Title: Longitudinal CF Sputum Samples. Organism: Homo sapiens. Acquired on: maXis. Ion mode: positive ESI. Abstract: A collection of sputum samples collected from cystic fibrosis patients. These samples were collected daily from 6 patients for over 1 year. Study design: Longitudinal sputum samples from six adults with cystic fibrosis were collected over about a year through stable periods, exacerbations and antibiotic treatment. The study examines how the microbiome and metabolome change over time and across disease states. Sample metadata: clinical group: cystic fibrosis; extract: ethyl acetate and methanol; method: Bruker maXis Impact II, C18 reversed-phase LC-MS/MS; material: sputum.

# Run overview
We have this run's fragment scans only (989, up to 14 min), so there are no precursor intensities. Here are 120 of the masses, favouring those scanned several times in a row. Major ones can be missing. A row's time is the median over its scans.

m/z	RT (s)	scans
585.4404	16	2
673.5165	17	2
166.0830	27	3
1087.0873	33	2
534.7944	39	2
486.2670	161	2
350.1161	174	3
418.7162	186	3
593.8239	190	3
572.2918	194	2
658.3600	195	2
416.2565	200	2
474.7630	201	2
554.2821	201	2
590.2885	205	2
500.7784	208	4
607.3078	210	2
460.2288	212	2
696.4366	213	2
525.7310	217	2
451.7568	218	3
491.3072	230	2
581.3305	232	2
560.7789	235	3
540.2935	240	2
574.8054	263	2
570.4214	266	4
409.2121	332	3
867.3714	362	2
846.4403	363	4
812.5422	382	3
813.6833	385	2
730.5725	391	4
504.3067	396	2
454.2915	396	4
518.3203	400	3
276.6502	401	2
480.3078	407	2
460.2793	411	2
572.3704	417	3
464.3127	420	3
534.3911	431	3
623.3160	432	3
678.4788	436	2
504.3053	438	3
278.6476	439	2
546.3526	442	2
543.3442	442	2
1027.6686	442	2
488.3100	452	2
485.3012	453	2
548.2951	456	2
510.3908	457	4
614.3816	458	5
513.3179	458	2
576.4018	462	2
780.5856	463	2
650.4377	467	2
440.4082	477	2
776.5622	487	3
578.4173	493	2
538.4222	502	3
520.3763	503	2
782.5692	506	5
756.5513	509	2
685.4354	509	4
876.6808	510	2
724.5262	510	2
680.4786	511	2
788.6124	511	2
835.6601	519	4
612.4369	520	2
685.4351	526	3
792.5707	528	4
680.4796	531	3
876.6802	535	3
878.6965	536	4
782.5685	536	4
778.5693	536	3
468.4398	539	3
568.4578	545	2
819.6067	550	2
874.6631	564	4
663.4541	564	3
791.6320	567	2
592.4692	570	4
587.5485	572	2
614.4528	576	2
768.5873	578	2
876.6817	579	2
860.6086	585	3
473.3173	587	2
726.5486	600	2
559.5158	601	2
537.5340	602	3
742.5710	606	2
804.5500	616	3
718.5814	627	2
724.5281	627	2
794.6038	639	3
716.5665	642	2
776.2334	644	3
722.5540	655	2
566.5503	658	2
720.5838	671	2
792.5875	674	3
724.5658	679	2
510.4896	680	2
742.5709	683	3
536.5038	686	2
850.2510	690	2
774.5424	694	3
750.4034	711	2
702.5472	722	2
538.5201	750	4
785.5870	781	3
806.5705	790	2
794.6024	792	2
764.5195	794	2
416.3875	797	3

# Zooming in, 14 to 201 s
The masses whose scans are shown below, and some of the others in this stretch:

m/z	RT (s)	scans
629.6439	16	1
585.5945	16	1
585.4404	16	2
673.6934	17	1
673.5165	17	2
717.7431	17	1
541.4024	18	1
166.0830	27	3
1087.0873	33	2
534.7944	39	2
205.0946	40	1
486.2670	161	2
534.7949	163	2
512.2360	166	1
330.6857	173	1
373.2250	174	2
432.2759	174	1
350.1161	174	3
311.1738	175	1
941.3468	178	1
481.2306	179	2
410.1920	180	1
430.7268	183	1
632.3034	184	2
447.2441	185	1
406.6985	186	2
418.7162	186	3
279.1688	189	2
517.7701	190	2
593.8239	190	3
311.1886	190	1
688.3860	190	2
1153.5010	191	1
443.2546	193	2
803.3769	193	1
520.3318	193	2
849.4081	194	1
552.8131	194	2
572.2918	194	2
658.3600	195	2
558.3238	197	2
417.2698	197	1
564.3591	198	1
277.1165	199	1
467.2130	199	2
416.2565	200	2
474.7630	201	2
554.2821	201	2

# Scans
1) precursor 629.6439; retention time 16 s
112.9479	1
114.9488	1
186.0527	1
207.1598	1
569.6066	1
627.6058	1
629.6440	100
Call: Likely inorganic or metal-containing ion.

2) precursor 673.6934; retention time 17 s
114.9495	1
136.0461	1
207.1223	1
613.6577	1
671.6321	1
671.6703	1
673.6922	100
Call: Likely inorganic or metal-containing ion.

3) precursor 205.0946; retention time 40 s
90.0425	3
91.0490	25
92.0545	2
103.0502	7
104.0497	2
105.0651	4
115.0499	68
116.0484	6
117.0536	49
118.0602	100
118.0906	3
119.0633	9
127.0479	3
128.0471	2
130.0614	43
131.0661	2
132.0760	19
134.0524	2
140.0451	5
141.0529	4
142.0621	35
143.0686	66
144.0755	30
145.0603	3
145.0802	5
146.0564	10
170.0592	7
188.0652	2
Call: Mass differences fit C2H5NO2 to 130.0614. By mass alone: 116.0484 C8H6N+, 115.0499 C4H7N2O2+, 103.0502 C3H7N2O2+.

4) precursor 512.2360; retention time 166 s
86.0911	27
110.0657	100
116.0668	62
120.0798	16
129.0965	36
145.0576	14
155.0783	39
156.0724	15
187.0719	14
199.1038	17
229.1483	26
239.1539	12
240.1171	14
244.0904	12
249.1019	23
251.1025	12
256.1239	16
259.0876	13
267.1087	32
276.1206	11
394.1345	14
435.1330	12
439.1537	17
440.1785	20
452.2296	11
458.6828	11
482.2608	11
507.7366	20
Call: By mass alone: 120.0798 C8H10N+.

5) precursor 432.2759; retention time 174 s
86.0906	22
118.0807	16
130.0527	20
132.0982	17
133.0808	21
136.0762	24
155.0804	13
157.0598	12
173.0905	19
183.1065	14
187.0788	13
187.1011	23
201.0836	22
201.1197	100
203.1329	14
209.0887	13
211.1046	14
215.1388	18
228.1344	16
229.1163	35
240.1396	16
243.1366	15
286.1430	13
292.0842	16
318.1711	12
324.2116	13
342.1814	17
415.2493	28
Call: Mass differences fit NH3 to 415.2493. By mass alone: 157.0598 C6H9N2O3+.

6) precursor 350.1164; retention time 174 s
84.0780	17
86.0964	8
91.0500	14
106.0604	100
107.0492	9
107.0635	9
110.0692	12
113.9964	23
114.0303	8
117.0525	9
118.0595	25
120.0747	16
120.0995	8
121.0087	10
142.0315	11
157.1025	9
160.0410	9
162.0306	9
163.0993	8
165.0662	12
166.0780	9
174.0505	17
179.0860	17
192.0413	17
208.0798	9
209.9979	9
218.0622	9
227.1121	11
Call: [M+H]+ of C16H19N3O4S; a weak lead is Ampicillin, CC1(C)SC2C(NC(=O)C(N)c3ccccc3)C(=O)N2C1C(=O)O or something close to it.
Assigned peaks: 86.0964 C5H12N+; 91.0500 C2H7N2O2+; 107.0492 C7H7O+; 114.0303 C3H4N3O2+; 142.0315 C6H8NOS+; 165.0662 C8H9N2O2+; 174.0505 C5H8N3O4+; 179.0860 C14H11+; 192.0413 C10H8O4+•; 218.0622 C12H12NOS+

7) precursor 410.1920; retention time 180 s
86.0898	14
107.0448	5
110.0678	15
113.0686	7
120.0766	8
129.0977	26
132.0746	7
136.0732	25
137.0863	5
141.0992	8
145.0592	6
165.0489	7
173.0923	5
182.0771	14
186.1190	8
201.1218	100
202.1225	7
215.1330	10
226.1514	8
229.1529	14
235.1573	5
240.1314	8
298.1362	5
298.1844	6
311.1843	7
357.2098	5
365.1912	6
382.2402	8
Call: Tentative composition C19H28N3O7+.
Assigned peaks: 107.0448 C2H7N2O3+; 120.0766 C3H10N3O2+; 173.0923 C7H13N2O3+; 182.0771 C4H12N3O5+; 201.1218 C9H17N2O3+; 229.1529 C11H21N2O3+; 311.1843 C17H27O5+
Chance of each structure for C19H27N3O7 [M+H]+: Asp-Ile-Tyr, CCC(C)C(NC(=O)C(N)CC(=O)O)C(=O)NC(Cc1ccc(O)cc1)C(=O)O: 0.05; Val-Glu-Tyr, CC(C)C(N)C(=O)NC(CCC(=O)O)C(=O)NC(Cc1ccc(O)cc1)C(=O)O: 0.03; Asp-Leu-Tyr, CC(C)CC(NC(=O)C(N)CC(=O)O)C(=O)NC(Cc1ccc(O)cc1)C(=O)O: 0.03; not listed: 0.89

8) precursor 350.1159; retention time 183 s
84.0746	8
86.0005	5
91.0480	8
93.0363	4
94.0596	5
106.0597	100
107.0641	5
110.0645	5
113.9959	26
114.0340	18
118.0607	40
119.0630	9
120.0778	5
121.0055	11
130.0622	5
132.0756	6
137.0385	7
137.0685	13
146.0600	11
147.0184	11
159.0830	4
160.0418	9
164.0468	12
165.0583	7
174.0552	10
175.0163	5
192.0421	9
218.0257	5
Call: Ion formula C16H20N3O4S+; adduct and structure open.

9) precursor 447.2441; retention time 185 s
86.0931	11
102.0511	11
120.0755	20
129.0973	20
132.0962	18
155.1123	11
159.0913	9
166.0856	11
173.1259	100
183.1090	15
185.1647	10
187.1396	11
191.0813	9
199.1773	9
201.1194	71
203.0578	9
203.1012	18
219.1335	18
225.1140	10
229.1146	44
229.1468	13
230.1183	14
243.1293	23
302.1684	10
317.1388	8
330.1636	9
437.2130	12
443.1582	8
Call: Tentative composition C19H35N4O8+.

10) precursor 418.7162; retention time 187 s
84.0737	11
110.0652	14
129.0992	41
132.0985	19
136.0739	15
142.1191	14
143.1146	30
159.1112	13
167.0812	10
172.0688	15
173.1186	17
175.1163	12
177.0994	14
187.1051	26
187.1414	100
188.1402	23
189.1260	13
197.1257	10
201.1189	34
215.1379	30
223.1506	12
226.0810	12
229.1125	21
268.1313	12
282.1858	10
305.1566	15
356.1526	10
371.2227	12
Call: By mass alone: 167.0812 C8H11N2O2+.

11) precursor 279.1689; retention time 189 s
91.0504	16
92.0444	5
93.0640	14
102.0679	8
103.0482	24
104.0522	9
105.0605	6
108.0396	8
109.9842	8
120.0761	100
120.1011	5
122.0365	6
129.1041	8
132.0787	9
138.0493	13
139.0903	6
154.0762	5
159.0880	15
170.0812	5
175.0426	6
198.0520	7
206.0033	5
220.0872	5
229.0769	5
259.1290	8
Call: Ion formula C15H23N2O3+; adduct and structure open. A better scan would help confirm this. Some main peaks are unassigned, so the spectrum may be mixed.

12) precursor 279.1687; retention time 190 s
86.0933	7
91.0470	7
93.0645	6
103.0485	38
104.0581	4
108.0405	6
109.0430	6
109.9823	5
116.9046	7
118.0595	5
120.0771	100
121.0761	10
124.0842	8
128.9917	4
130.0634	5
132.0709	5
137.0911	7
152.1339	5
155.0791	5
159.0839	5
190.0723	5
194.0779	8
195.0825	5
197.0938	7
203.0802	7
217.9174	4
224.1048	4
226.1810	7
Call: Likely formula C15H22N2O3 ([M+H]+, ion C15H23N2O3+). A better scan would help confirm this.
Assigned peaks: 121.0761 C7H9N2+; 137.0911 C4H13N2O3+

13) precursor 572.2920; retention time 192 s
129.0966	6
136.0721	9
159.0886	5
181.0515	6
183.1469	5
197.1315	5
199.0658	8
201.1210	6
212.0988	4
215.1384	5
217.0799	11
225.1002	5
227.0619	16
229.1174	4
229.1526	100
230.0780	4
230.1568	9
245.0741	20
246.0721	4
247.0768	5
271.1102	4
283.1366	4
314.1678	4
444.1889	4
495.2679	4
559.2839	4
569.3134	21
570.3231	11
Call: Likely formula C25H41N5O10 ([M+H]+, ion C25H42N5O10+). A better scan would help confirm this.
Assigned peaks: 136.0721 C3H10N3O3+; 197.1315 C15H17+; 215.1384 C10H19N2O3+; 217.0799 C6H11N5O4+•; 227.0619 C4H11N4O7+; 229.1174 C10H17N2O4+

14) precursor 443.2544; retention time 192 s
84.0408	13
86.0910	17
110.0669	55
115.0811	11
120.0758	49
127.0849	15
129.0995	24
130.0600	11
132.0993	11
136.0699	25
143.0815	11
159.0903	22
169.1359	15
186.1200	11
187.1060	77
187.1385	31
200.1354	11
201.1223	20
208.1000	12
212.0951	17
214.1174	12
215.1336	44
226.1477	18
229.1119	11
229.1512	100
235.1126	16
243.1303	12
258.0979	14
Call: Unknown.

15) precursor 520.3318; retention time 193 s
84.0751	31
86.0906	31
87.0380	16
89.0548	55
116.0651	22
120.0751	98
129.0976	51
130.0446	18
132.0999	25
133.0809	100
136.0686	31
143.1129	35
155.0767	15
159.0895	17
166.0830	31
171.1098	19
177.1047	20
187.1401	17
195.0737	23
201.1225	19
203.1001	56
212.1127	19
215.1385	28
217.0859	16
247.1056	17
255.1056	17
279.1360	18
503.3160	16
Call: Ion formula C22H50NO12+; adduct and structure open. A better scan would help confirm this. Some main peaks are unassigned, so the spectrum may be mixed.

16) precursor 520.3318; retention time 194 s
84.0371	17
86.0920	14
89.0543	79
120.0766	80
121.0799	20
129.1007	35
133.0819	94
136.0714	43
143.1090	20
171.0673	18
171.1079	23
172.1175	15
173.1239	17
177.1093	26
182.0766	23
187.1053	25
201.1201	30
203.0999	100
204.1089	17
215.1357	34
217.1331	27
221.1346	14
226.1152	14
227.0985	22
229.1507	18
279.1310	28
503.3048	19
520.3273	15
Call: Ion formula C22H50NO12+; adduct and structure open. A better scan would help confirm this. Some main peaks are unassigned, so the spectrum may be mixed.

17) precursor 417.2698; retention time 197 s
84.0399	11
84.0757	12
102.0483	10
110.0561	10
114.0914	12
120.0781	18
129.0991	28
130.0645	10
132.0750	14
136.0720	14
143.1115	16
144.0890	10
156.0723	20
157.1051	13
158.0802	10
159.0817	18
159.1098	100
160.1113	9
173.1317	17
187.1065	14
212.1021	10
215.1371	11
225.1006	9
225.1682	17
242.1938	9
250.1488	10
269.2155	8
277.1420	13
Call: By mass alone: 173.1317 C13H17+, 130.0645 C9H8N+, 114.0914 C6H12NO+.

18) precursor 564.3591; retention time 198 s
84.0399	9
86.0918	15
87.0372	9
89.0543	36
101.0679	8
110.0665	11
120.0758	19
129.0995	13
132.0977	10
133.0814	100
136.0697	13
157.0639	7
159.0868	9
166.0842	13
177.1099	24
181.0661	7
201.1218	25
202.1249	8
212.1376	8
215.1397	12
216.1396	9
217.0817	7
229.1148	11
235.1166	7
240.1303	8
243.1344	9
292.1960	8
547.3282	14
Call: Tentative composition C24H54NO13+. A better scan would help confirm this. Some main peaks are unassigned, so the spectrum may be mixed.

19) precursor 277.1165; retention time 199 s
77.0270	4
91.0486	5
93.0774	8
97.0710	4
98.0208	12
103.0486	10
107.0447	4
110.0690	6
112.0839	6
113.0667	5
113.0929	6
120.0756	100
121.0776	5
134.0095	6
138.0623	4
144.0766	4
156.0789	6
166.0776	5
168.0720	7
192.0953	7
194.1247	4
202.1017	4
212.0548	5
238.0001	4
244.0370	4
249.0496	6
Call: Tentative composition C14H17N2O4+. A better scan would help confirm this. Some main peaks are unassigned, so the spectrum may be mixed.

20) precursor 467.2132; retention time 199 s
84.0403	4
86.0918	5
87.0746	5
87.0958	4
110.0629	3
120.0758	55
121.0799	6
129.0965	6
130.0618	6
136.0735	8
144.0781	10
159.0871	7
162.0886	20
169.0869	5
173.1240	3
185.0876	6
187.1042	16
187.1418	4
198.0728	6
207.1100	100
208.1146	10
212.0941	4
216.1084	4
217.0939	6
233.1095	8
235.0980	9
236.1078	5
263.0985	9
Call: Tentative composition C21H31N4O8+.
Assigned peaks: 120.0758 C3H10N3O2+; 159.0871 C5H11N4O2+; 235.0980 C14H11N4+; 263.0985 C8H15N4O6+

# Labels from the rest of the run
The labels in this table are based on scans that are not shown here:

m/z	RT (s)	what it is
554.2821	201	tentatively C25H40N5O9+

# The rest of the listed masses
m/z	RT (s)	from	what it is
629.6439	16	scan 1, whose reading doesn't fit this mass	no label
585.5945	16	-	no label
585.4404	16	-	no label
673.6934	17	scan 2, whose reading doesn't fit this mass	no label
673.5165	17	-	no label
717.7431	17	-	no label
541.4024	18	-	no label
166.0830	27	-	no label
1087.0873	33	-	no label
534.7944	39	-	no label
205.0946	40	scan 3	no label
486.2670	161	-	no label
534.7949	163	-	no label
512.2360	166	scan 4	no label
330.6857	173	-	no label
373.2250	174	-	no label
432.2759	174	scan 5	no label
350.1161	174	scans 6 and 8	tentatively Ampicillin or an isomer, C16H19N3O4S [M+H]+
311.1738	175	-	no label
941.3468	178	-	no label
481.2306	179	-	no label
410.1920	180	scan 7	tentatively C19H28N3O7+
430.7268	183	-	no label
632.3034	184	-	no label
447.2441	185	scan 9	tentatively C19H35N4O8+
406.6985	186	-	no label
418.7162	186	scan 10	no label
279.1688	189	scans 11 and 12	probably C15H22N2O3 [M+H]+
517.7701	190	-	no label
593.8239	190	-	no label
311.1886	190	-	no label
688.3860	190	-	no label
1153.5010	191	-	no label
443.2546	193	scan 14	no label
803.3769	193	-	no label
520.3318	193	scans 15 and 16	probably C22H50NO12+ (the spectrum may be mixed), in a PEG-type series, so probably a contaminant
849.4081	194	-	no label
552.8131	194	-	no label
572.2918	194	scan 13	probably C25H41N5O10 [M+H]+
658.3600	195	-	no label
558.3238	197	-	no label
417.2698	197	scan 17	no label
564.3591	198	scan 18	tentatively C24H54NO13+ (the spectrum may be mixed), in a PEG-type series, so probably a contaminant
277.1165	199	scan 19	tentatively C14H17N2O4+ (the spectrum may be mixed)
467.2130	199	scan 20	tentatively C21H31N4O8+
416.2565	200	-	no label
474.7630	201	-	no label